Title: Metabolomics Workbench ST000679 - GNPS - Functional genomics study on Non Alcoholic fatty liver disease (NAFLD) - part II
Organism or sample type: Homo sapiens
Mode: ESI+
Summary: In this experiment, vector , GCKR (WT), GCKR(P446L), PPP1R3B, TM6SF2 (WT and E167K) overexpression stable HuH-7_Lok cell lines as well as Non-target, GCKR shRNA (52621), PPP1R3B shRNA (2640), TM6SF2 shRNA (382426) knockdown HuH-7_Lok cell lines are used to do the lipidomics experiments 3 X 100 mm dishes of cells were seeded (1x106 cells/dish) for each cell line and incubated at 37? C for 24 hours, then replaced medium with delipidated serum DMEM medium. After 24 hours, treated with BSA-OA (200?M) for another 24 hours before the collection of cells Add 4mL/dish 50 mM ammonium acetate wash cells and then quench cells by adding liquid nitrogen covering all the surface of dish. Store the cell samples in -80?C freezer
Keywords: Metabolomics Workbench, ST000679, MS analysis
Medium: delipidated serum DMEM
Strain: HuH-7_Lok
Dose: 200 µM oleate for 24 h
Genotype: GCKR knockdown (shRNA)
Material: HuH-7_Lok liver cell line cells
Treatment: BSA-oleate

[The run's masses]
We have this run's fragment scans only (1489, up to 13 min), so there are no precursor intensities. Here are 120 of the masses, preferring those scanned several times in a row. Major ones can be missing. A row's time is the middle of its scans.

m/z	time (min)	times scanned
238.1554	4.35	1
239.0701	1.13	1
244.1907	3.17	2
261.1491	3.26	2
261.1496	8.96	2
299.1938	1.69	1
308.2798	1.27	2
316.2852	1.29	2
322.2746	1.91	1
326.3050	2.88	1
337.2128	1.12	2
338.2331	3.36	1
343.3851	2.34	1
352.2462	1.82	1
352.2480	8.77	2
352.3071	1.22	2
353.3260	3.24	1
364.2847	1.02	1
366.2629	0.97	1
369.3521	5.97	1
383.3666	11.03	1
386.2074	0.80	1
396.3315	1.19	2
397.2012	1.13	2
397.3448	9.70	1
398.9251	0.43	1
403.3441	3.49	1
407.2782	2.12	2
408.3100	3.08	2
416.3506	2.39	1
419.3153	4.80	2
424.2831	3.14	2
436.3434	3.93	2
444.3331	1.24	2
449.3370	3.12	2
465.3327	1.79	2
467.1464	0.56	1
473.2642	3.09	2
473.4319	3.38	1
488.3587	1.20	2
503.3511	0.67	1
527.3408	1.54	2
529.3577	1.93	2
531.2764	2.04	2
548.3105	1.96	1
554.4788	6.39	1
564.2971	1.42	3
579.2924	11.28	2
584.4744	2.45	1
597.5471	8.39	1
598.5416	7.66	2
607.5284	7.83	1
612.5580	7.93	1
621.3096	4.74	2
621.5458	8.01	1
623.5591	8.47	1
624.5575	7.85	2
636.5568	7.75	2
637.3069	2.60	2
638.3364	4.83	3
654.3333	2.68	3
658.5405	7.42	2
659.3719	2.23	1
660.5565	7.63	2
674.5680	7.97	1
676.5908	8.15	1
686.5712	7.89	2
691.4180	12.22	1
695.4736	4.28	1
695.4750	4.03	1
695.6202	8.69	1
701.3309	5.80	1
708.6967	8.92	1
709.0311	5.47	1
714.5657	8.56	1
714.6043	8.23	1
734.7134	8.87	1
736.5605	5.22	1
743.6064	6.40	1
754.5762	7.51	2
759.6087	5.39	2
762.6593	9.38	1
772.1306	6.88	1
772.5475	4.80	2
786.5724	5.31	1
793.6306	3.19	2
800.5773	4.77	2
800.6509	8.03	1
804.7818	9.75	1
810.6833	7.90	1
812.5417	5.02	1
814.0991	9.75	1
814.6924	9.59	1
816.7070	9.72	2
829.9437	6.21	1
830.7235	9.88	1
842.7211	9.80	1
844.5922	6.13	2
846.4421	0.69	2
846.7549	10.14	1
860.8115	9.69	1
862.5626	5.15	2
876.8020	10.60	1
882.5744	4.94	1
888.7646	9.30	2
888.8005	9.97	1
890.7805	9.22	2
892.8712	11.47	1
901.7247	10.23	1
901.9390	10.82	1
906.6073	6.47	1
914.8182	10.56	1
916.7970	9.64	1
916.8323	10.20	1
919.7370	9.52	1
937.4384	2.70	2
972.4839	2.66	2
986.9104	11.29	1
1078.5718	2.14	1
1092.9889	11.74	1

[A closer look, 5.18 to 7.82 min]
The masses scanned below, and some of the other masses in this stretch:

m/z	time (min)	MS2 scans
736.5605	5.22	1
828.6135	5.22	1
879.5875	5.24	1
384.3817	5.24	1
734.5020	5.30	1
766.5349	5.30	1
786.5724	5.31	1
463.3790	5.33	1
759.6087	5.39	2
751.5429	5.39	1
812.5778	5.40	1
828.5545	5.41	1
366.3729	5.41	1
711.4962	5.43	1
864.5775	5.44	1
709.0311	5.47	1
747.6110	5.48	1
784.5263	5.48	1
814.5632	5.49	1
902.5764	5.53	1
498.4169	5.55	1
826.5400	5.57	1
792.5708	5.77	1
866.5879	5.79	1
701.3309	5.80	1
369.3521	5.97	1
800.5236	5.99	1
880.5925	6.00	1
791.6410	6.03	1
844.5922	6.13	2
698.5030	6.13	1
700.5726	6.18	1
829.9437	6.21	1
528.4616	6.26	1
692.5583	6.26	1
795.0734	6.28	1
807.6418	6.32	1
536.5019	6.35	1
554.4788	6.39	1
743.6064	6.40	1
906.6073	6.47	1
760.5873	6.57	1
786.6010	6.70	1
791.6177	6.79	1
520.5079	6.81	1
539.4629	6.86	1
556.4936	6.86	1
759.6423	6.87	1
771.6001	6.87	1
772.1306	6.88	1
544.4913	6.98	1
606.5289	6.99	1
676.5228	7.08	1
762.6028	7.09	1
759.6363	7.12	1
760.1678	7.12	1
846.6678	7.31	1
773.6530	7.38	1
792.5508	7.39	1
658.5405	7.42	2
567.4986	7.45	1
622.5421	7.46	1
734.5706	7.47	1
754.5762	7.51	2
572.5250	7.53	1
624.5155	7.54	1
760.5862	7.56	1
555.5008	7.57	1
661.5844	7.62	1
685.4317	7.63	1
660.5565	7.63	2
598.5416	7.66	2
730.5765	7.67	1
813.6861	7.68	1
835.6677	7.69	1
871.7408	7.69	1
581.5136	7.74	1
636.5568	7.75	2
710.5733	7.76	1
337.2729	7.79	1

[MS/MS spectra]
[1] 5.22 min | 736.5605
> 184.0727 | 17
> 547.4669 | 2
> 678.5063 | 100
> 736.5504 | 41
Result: Ion formula probably C44H71N7NaO+. Confidence 0.80.

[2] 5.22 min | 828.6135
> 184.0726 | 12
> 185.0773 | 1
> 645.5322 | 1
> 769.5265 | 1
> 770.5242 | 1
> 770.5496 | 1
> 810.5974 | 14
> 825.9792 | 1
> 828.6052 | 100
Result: Probably PC 38:3;O, C46H86NO9P, as [M+H]+. Confidence 0.72.

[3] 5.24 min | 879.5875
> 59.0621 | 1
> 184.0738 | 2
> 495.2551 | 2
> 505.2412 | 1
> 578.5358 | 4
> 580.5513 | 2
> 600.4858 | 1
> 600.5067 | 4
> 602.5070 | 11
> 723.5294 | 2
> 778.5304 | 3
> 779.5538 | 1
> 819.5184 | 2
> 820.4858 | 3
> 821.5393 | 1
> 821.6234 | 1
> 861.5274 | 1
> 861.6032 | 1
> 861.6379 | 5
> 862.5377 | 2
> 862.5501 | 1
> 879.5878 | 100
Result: Ion formula probably C48H84N2O10P+. Confidence 0.56.

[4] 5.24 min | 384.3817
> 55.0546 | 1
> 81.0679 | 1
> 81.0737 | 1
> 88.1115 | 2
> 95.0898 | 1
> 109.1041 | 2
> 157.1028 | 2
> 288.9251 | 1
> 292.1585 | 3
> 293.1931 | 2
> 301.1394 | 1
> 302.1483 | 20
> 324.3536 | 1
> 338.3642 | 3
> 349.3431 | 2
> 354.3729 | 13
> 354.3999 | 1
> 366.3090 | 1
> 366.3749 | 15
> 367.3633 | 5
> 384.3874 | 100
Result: Mass differences fit H2O + NH3 to 349.3431. Fragments with one fitting formula: 88.1115 C5H14N+.

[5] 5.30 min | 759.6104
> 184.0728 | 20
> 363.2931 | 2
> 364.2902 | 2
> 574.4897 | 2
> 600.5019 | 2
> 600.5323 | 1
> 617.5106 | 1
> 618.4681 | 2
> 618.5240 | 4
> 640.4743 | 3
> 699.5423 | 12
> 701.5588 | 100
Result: Formula candidates: C42H83N2O9+, score 0.24.

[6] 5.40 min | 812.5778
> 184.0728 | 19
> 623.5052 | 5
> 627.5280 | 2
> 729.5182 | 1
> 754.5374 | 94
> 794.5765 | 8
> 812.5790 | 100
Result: C45H83NO9P+; most likely C45H82NO9P as [M+H]+. No structure assigned. Confidence 0.72.

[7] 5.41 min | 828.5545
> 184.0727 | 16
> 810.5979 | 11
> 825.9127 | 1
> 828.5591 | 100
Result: C48H79NO8P+; most likely C48H78NO8P as [M+H]+. No structure assigned. Confidence 0.81. Class: Glycerophospholipids.

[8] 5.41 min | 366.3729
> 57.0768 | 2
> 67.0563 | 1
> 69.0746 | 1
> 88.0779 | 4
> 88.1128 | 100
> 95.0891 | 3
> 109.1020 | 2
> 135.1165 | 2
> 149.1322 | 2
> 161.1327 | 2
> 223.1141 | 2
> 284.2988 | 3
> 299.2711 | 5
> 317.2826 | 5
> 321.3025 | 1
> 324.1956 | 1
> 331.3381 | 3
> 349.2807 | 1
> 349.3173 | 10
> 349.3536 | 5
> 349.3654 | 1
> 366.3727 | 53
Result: Ion formula probably C24H48NO+. This scan alone may not settle the call. Confidence 0.73.

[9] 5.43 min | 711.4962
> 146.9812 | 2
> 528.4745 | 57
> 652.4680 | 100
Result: Ion formula probably C42H67N2O7+. Another ion of the same compound would help confirm this. Confidence 0.80.

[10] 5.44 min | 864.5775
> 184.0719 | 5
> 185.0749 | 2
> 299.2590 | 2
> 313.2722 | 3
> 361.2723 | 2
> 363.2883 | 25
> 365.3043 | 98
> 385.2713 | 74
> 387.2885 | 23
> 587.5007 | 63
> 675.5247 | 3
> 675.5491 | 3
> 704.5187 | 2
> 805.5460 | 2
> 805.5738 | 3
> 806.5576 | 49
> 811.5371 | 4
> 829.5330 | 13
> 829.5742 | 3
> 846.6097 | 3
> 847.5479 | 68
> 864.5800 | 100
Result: Ion formula probably C48H83NO10P+.

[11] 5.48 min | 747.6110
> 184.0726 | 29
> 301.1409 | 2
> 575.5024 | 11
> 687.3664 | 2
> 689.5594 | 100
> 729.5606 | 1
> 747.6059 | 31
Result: Formula candidates: C41H83N2O9+, score 0.10.

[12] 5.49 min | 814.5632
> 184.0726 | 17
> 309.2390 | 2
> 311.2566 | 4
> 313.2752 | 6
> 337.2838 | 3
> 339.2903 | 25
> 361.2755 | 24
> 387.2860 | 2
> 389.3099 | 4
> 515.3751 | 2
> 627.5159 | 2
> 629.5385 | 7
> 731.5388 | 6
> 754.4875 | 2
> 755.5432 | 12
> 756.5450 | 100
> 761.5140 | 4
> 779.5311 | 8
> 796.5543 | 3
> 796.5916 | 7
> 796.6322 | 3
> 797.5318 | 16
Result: Ion formula probably C44H81NO10P+.

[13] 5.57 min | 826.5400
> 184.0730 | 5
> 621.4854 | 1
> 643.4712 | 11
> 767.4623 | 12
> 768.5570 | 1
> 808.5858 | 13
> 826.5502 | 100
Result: Ion formula C46H78NNaO8P+; adduct and structure open. Confidence 0.99. Class: Glycerophospholipids.

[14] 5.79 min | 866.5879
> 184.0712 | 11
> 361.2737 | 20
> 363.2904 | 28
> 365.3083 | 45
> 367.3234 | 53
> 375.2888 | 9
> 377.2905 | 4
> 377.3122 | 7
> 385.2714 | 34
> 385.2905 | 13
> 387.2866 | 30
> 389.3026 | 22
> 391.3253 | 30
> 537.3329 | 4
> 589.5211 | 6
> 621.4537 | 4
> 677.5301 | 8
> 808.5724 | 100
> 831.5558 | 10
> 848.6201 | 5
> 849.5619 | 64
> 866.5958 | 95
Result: Ion formula probably C48H85NO10P+. Confidence 0.77.

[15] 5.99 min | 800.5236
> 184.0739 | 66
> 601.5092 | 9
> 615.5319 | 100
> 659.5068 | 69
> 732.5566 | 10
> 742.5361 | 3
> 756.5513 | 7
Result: Ion formula probably C46H75NO8P+. Confidence 0.72. Class: Glycerophospholipids.

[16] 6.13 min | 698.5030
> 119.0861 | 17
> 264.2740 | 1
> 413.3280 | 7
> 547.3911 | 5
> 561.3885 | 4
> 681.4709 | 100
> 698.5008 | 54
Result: Ion formula probably C42H68NO7+. Confidence 0.58.
Ranked candidates for C42H64O7 [M+NH4]+:
- CCCCCCCCCCCCCCCCCC(=O)OCC(O)C1OC(c2ccc(C)c(C)c2)OC2COC(c3ccc(C)c(C)c3)OC21, p=14%
- none of these, p=86%

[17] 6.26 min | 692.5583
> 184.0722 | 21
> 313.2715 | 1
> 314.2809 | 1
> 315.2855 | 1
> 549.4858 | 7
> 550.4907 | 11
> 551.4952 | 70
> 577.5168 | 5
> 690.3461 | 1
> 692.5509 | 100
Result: Formula candidates: C38H79NO7P+, score 0.61. If right, neutral C38H78NO7P, [M+H]+.

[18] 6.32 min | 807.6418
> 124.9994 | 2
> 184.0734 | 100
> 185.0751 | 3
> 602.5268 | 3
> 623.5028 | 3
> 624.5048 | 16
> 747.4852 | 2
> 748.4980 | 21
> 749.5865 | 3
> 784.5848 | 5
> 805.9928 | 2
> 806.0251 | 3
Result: A weak lead: SM 42:5;O2, C47H87N2O6P, [M+H]+. Confidence 0.69.

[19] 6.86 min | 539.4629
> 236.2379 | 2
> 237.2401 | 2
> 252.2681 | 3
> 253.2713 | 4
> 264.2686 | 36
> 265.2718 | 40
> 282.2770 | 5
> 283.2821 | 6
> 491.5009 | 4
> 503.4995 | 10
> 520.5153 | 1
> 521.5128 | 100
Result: Ion formula probably C33H63O5+. Much of the strong signal is not assigned to this ion.

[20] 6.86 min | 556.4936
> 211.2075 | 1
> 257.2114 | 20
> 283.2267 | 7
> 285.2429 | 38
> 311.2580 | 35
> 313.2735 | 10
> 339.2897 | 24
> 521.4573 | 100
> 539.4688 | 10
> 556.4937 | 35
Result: diacylglycerol; DG 30:1; C33H62O5; [M+NH4]+.

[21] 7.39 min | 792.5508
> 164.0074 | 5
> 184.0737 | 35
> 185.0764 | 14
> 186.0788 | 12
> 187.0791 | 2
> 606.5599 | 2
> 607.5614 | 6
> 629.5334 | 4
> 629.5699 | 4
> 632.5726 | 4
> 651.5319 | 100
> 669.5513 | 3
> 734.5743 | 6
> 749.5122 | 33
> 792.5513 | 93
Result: Ion formula probably C45H79NO8P+.

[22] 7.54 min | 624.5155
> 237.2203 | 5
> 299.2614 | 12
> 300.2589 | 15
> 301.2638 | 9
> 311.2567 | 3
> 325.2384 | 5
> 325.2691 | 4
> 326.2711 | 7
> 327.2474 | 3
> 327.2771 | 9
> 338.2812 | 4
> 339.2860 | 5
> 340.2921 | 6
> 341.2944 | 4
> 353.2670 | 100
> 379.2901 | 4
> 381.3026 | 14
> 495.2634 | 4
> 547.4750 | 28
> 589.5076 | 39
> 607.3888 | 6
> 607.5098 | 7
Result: Ion formula probably C37H70NO6+. This scan alone may not settle the call. Confidence 0.81.

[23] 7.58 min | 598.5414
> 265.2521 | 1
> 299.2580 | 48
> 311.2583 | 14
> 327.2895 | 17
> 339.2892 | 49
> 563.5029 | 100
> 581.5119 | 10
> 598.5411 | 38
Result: diacylglycerol; DG 33:1; C36H68O5; [M+NH4]+.

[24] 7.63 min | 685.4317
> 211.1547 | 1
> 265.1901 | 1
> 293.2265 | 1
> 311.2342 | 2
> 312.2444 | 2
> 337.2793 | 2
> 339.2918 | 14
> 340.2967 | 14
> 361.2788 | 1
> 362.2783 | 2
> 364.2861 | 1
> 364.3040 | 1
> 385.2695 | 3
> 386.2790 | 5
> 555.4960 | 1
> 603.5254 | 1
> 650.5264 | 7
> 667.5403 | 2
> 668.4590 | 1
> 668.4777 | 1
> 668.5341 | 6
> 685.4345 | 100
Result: Ion formula probably C42H63NaO4P+. Another ion of the same compound would help confirm this.

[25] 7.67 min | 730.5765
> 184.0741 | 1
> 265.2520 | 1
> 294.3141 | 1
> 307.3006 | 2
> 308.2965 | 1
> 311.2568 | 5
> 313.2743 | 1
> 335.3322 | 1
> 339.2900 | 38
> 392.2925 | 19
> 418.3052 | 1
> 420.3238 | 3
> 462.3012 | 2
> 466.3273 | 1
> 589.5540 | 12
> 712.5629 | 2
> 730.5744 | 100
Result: A weak lead: PE O-36:2, C41H80NO7P, [M+H]+. Confidence 0.54.

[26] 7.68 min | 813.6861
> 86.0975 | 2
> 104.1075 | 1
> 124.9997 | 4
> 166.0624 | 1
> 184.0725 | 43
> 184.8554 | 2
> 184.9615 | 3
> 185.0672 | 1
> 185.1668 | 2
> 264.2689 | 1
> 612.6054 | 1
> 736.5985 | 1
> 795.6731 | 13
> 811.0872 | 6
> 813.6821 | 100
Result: Fragments are those of a sphingomyelin. Mass fits SM 42:2;O2, C47H93N2O6P, as [M+H]+. Only the total of carbons and double bonds is known.

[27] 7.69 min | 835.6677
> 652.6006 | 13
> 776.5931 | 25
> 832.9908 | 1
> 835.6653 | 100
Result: Comes out with scan 26, and the two masses fit one molecule, C47H93N2O6P, as [M+H]+ there and [M+Na]+ here. Probably SM 42:2;O2, C47H93N2O6P, as [M+Na]+. Confidence 0.81.

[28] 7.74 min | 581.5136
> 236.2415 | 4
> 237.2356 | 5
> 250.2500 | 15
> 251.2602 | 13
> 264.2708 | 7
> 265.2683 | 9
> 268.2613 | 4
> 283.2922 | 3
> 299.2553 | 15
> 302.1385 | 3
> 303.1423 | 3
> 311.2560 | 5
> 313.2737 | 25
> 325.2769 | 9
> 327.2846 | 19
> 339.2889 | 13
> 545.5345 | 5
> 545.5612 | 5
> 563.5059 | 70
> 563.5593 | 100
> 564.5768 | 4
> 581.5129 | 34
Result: Comes out with scan 23, and the two masses fit one molecule, C36H68O5, as [M+NH4]+ there and [M+H]+ here. The ion is then C36H69O5+.

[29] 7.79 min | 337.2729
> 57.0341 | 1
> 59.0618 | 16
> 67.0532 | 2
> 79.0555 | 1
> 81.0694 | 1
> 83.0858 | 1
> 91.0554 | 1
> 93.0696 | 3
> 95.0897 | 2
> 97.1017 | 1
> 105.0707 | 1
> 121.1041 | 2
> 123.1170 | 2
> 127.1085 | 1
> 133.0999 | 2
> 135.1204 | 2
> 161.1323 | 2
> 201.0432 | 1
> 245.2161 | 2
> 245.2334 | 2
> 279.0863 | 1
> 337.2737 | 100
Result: Ion formula probably C21H37O3+. The call may need more than this one scan.

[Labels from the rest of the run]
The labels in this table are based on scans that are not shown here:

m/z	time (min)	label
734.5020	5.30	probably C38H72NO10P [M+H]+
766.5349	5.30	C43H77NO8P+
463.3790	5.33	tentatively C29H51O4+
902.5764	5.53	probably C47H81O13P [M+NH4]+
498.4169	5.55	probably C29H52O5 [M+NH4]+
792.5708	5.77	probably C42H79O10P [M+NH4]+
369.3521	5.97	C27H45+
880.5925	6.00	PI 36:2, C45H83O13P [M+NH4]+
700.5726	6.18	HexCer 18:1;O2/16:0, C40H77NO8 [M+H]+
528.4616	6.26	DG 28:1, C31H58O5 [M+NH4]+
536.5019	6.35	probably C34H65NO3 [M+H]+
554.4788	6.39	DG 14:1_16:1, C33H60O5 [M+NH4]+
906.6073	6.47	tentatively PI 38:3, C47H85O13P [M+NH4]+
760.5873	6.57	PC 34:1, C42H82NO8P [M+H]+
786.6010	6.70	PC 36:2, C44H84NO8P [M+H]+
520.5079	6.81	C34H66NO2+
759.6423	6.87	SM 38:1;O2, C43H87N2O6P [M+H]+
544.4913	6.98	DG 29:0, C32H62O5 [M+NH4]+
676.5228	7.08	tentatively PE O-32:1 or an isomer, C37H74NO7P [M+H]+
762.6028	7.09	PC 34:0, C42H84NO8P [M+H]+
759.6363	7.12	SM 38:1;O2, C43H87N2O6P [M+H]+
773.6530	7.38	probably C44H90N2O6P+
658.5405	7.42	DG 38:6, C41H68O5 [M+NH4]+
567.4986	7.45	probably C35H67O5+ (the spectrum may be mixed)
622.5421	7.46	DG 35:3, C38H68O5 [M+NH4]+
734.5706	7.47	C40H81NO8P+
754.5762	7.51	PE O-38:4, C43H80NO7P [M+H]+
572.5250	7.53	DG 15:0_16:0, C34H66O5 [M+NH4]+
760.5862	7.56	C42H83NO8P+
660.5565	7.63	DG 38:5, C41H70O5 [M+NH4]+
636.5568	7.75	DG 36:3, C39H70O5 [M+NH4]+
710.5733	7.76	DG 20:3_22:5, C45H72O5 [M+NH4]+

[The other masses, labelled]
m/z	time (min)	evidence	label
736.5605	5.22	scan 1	tentatively C44H71N7NaO+
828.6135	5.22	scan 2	likely PC 38:3;O, C46H86NO9P [M+H]+
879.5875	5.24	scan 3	tentatively C48H84N2O10P+
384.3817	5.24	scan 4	no label
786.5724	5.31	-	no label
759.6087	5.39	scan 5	no label
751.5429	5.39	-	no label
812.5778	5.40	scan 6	probably C45H82NO9P [M+H]+
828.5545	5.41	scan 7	probably C48H78NO8P [M+H]+
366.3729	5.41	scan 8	tentatively C24H48NO+
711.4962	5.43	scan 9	tentatively C42H67N2O7+
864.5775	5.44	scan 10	tentatively C48H83NO10P+
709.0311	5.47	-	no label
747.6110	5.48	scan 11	no label
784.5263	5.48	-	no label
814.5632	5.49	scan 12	tentatively C44H81NO10P+
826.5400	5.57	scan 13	C46H78NNaO8P+
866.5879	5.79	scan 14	tentatively C48H85NO10P+
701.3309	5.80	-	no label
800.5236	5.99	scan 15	tentatively C46H75NO8P+
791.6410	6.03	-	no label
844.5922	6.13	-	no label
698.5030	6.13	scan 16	tentatively C42H68NO7+
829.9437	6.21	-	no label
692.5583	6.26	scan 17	no label
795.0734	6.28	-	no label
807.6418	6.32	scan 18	tentatively SM 42:5;O2, C47H87N2O6P [M+H]+
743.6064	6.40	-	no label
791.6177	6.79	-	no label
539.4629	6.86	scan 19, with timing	probably [M+H]+ of the molecule that gives 556.4936 (DG 30:1)
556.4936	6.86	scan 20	DG 30:1, C33H62O5 [M+NH4]+
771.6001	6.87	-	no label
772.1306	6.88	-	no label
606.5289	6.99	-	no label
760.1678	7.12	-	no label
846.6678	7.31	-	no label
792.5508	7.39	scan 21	tentatively C45H79NO8P+
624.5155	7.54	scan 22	tentatively C37H70NO6+
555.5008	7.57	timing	probably [M+H]+ of the molecule that gives 572.5250 (DG 15:0_16:0)
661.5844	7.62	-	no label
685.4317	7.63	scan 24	tentatively C42H63NaO4P+
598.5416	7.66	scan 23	DG 33:1, C36H68O5 [M+NH4]+
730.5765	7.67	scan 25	tentatively PE O-36:2, C41H80NO7P [M+H]+
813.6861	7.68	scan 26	SM 42:2;O2, C47H93N2O6P [M+H]+
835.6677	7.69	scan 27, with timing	probably [M+Na]+ of the molecule that gives 813.6861 (SM 42:2;O2)
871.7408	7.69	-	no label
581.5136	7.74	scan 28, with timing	probably [M+H]+ of the molecule that gives 598.5416 (DG 33:1)
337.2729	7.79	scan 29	tentatively C21H37O3+

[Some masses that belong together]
- At 6.86 min, 2 masses probably come from one molecule, DG 30:1 (C33H62O5): 556.4936 [M+NH4]+ and 539.4629 [M+H]+.
- At 7.53 min, 2 masses probably come from one molecule, DG 15:0_16:0 (C34H66O5): 572.5250 [M+NH4]+ and 555.5008 [M+H]+.
- At 7.66 min, 2 masses probably come from one molecule, DG 33:1 (C36H68O5): 598.5416 [M+NH4]+ and 581.5136 [M+H]+.
- At 7.68 min, 2 masses probably come from one molecule, SM 42:2;O2 (C47H93N2O6P): 813.6861 [M+H]+ and 835.6677 [M+Na]+.